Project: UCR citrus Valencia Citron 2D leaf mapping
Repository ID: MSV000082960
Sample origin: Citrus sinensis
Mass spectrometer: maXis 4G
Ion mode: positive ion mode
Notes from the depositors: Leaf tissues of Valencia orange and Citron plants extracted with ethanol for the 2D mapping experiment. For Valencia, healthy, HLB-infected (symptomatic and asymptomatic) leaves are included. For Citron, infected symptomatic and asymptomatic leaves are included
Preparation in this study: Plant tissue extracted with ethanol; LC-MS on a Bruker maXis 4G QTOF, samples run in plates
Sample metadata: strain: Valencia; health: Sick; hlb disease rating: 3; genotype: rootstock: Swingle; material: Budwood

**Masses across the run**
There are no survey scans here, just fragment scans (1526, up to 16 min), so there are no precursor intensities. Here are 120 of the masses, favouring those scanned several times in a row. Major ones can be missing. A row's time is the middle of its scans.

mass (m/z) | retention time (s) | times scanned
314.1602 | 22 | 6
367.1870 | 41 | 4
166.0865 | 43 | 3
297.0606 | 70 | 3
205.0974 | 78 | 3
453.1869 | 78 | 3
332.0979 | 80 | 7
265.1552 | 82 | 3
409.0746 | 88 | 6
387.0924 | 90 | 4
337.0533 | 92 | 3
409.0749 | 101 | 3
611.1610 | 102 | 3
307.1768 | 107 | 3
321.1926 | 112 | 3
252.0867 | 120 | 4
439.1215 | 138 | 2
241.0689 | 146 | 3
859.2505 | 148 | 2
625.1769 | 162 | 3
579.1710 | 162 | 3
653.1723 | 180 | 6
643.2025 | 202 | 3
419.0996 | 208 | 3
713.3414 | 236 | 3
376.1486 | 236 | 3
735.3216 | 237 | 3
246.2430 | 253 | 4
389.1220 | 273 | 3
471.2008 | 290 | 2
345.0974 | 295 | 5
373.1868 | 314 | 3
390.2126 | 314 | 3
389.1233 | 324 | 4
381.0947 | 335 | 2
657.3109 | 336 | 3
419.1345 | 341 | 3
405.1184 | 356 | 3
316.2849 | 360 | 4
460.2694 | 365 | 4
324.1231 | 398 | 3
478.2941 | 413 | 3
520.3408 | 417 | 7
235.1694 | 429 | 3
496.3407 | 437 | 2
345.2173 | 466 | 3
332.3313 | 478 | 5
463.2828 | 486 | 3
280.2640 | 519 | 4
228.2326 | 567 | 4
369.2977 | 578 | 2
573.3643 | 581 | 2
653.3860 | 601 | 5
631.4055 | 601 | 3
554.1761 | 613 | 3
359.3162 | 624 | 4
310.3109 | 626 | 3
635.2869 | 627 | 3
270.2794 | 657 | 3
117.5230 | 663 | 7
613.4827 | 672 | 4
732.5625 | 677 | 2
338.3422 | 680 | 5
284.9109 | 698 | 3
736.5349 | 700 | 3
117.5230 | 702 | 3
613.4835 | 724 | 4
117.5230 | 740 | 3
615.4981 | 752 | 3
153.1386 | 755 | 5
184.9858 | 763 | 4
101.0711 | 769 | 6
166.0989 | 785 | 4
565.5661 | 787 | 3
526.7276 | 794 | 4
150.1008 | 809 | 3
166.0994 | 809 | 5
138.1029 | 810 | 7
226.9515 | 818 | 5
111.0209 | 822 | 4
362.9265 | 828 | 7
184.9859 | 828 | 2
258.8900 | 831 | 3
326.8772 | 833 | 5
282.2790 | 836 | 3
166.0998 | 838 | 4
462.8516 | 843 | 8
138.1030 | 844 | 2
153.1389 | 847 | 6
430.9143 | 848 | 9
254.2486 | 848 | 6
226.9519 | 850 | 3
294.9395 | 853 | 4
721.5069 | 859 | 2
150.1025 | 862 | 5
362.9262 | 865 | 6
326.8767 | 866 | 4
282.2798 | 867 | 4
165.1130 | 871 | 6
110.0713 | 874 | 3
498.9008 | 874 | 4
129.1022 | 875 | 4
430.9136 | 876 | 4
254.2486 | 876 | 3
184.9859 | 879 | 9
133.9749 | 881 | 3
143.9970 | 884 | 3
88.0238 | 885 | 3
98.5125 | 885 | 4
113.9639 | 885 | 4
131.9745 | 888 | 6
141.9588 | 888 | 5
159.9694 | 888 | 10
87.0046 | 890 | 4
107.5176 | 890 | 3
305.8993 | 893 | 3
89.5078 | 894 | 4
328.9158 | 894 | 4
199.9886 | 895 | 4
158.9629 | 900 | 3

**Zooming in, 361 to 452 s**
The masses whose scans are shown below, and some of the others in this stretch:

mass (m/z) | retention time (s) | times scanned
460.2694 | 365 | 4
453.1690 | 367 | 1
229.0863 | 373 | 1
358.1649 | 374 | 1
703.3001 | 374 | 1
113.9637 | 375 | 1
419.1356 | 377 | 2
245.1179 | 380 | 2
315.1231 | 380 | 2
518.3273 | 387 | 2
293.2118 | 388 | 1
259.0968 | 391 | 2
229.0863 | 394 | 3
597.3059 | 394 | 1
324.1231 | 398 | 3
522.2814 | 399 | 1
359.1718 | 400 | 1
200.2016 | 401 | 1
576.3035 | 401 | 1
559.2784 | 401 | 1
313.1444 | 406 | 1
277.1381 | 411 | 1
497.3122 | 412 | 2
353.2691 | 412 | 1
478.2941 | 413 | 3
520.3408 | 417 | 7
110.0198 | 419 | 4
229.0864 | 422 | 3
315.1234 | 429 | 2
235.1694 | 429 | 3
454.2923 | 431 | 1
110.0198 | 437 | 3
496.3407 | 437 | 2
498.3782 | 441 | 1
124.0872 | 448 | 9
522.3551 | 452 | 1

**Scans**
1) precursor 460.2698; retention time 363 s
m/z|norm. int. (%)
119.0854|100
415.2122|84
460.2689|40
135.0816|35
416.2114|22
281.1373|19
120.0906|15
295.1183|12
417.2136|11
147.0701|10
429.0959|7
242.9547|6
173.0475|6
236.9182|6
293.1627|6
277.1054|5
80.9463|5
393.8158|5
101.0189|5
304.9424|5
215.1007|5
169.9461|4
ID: Neutral losses: C2H7N to 415.2122. By mass alone: 119.0854 C9H11+. Formula: undetermined. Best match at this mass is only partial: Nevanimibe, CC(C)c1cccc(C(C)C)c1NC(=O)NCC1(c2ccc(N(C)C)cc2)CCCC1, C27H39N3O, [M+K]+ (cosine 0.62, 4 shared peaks).

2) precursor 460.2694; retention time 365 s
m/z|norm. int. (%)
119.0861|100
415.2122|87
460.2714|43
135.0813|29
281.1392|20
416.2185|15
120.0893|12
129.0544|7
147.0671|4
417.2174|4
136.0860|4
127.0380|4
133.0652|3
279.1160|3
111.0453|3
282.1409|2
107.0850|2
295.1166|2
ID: Tentative composition C26H38NO6+.
Peaks: 460.2714 C26H38NO6+ (precursor) | 415.2122 C24H31O6+ (loss of C2H7N) | 281.1392 C15H21O5+ (loss of C11H17NO) | 135.0813 C9H11O+ | 129.0544 C6H9O3+ | 119.0861 C9H11+

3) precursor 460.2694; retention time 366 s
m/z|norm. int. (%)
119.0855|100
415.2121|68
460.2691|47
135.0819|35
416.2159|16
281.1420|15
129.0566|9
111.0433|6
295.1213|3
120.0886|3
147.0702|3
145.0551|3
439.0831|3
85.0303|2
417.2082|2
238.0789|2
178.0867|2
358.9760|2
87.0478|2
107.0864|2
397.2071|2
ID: Tentative composition C26H38NO6+.
Peaks: 460.2691 C26H38NO6+ (precursor) | 415.2121 C24H31O6+ (loss of C2H7N) | 119.0855 C9H11+ | 111.0433 C6H7O2+

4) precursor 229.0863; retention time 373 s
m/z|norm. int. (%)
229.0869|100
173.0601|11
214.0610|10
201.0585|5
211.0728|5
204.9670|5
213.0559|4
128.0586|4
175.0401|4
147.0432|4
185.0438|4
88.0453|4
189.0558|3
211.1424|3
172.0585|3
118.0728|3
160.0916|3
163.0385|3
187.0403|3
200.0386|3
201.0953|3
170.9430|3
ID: The ion is C14H13O3+.

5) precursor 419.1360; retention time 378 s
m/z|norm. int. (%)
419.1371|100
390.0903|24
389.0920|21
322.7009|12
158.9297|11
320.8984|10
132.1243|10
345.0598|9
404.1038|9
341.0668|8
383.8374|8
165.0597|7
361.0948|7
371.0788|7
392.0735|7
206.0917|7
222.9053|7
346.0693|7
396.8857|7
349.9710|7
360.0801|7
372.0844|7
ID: The ion is C21H23O9+. This scan alone may not settle the call.

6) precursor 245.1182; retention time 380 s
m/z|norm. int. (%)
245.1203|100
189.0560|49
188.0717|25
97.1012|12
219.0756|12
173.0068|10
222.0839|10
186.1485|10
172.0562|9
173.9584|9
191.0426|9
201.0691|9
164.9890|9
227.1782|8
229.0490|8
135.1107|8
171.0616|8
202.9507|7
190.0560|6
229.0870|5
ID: Neutral losses: C4H8 to 189.0560. By mass alone: 97.1012 C7H13+. Formula: undetermined. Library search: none.

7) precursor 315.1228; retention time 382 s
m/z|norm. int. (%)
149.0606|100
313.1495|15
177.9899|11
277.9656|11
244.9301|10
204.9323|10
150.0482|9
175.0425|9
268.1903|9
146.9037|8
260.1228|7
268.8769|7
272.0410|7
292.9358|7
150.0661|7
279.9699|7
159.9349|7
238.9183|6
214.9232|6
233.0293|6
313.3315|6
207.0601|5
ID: [M+H]+ of C18H18O5, probably Diethylene glycol dibenzoate, O=C(OCCOCCOC(=O)c1ccccc1)c1ccccc1. This scan alone may not settle the call.
Peaks: 149.0606 C9H9O2+ (*CCOC(=O)c1ccccc1)
Chance of each structure for C18H18O5 [M+H]+: 76% Diethylene glycol dibenzoate, O=C(OCCOCCOC(=O)c1ccccc1)c1ccccc1 | 24% not listed

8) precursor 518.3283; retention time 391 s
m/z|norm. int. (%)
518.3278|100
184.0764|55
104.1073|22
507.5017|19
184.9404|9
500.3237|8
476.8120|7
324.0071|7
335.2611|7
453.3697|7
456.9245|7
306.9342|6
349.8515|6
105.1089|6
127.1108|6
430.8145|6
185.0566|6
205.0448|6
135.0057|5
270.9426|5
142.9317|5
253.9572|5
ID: A weak lead: LPC 18:3, C26H48NO7P, [M+H]+. This scan alone may not settle the call.
Peaks: 518.3278 C26H49NO7P+ (precursor) | 185.0566 C5H14O5P+ | 184.0764 C12H10NO+ | 127.1108 C8H15O+ | 104.1073 C5H14NO+

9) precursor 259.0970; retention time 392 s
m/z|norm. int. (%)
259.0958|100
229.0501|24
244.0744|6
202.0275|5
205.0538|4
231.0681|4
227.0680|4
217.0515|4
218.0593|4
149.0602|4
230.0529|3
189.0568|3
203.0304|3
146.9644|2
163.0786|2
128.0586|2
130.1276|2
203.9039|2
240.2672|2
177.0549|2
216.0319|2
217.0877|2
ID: Ion C15H15O4+, likely [M+H]+ of C15H14O4; structure open.
Peaks: 259.0958 C15H15O4+ (precursor) | 229.0501 C13H9O4+ (loss of C2H6) | 227.0680 C14H11O3+ (loss of CH4O) | 217.0877 C13H13O3+ (loss of C2H2O) | 177.0549 C10H9O3+ (loss of C5H6O) | 149.0602 C9H9O2+ (loss of C6H6O2)
Chance of each structure for C15H14O4 [M+H]+: 7% 5-Methoxyseselin, COc1cc2c(c3oc(=O)ccc13)C=CC(C)(C)O2 | 7% Alloxanthoxyletin, COc1cc2oc(=O)ccc2c2c1C=CC(C)(C)O2 | 6% Xanthoxyletin, COc1c2c(cc3oc(=O)ccc13)OC(C)(C)C=C2 | 4% 4-methoxy-8,8-dimethylpyrano[2,3-f]chromen-2-one, COc1cc(=O)oc2c3c(ccc12)OC(C)(C)C=C3 | 76% not listed

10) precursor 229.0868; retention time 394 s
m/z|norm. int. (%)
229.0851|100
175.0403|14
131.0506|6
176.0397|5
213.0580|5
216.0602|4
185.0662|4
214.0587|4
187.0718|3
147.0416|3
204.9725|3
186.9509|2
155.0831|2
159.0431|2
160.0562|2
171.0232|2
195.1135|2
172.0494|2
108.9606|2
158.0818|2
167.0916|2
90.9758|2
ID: Tentative composition C14H13O3+.

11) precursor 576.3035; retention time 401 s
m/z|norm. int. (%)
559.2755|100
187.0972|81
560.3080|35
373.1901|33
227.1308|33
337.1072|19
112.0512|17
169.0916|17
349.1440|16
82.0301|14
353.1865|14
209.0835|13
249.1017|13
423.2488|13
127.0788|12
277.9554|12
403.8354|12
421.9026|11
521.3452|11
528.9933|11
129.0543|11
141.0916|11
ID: Neutral losses: NH3 to 559.2755. By mass alone: 82.0301 C4H4NO+. Formula: undetermined. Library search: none.

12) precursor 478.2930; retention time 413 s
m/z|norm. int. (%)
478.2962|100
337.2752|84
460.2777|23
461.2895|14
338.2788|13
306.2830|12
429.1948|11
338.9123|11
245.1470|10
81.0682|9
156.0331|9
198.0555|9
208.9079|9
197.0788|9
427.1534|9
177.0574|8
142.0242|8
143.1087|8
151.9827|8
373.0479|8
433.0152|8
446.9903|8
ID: Level 3: LPE 18:2 | C23H44NO7P | [M+H]+.
Peaks: 478.2962 C23H45NO7P+ (precursor) | 460.2777 C23H43NO6P+ (loss of H2O) | 337.2752 C21H37O3+ (loss of C2H8NO4P) | 198.0555 C12H8NO2+ | 197.0788 C10H13O4+

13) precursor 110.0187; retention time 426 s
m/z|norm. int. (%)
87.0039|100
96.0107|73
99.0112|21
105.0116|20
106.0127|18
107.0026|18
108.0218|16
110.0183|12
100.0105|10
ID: Reads as inorganic or metal-containing ion. This scan alone may not settle the call.

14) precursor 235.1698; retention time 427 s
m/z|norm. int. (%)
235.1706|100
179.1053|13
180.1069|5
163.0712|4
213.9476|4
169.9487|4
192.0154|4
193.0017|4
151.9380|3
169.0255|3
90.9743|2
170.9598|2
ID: Tentative composition C15H23O2+.

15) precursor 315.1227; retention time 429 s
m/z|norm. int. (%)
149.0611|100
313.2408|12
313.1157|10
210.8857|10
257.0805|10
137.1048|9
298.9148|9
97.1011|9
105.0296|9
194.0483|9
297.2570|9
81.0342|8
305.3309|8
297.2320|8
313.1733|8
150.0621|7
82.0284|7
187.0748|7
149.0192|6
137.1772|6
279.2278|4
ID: Tentative composition C18H19O5+.

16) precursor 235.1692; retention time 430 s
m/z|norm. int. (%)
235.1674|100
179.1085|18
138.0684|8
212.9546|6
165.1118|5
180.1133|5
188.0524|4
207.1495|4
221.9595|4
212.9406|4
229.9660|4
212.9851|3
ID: The ion is C15H23O2+. This scan alone may not settle the call.

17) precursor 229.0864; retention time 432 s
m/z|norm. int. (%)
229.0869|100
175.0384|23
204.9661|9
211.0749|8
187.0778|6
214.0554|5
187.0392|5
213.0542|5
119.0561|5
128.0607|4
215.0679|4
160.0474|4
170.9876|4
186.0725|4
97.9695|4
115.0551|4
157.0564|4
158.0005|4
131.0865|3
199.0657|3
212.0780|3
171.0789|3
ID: The ion is C14H13O3+.

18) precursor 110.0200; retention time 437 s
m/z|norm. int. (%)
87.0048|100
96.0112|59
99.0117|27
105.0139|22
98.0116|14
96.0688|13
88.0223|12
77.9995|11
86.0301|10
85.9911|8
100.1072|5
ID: Reads as inorganic or metal-containing ion. This scan alone may not settle the call.

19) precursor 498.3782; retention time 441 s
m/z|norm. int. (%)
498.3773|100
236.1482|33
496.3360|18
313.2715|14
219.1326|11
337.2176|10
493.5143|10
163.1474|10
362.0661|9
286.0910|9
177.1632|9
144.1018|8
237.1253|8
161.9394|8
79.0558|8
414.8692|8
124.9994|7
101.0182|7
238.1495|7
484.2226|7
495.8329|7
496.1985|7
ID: lyso-DGTS or lyso-DGTA betaine lipid; LDGTS 18:2; C28H51NO6; [M+H]+. The chain is known only by its carbons and double bonds.
Peaks: 498.3773 C28H52NO6+ (precursor) | 313.2715 C19H37O3+ (loss of C9H15NO3) | 237.1253 C17H17O+ | 236.1482 C10H22NO5+ | 177.1632 C13H21+ | 163.1474 C12H19+ | 144.1018 C7H14NO2+

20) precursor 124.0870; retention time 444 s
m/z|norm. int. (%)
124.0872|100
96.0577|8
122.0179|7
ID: Tentative composition C6H10N3+. This scan alone may not settle the call.

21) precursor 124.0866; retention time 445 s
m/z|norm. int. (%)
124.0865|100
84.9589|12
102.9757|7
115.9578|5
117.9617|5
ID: Tentative composition C6H10N3+.

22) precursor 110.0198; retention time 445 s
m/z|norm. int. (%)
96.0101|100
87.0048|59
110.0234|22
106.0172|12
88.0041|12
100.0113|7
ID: Reads as inorganic or metal-containing ion. This scan alone may not settle the call.

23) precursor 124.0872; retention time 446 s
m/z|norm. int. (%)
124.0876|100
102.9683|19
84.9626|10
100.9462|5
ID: Tentative composition C6H10N3+.

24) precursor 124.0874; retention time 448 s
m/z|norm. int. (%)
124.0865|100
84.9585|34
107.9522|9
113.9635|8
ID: Tentative composition C6H10N3+. This scan alone may not settle the call.

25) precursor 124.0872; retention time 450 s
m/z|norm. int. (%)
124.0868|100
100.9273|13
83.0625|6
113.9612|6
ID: Tentative composition C6H10N3+. This scan alone may not settle the call.

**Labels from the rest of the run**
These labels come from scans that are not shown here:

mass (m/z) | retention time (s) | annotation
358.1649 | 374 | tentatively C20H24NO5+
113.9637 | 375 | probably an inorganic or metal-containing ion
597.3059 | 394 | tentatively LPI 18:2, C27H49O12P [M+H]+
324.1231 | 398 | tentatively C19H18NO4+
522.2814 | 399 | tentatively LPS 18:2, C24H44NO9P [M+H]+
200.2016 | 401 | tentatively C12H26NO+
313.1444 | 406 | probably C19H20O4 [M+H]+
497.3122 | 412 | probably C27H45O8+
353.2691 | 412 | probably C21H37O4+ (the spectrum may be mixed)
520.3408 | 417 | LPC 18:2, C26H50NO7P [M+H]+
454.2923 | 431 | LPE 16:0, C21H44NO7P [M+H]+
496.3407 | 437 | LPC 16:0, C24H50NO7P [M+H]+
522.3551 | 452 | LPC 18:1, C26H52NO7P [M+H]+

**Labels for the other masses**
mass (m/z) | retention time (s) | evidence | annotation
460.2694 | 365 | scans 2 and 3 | tentatively C26H38NO6+
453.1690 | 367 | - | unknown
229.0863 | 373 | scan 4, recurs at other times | probably C14H13O3+ (perhaps background, or a peak's tail)
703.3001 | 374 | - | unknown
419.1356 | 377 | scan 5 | probably C21H23O9+
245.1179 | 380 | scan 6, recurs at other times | unknown (perhaps background, or a peak's tail)
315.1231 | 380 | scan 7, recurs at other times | likely Diethylene glycol dibenzoate, C18H18O5 [M+H]+, usually a lab contaminant (perhaps background, or a peak's tail)
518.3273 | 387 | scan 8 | tentatively LPC 18:3, C26H48NO7P [M+H]+
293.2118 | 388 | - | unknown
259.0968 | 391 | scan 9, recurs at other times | probably C15H14O4 [M+H]+ (perhaps background, or a peak's tail)
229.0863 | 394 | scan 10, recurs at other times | tentatively C14H13O3+ (perhaps background, or a peak's tail)
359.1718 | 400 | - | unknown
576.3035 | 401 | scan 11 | unknown
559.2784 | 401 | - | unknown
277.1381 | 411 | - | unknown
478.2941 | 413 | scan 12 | LPE 18:2, C23H44NO7P [M+H]+
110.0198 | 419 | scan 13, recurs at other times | probably an inorganic or metal-containing ion (perhaps background, or a peak's tail)
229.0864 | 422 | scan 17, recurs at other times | probably C14H13O3+ (perhaps background, or a peak's tail)
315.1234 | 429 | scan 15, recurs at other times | tentatively C18H19O5+ (perhaps background, or a peak's tail)
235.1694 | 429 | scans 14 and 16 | tentatively C15H23O2+
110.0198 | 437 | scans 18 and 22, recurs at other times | probably an inorganic or metal-containing ion (perhaps background, or a peak's tail)
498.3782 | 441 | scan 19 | LDGTS 18:2, C28H51NO6 [M+H]+
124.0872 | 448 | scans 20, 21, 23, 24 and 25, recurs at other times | tentatively C6H10N3+ (perhaps background, or a peak's tail)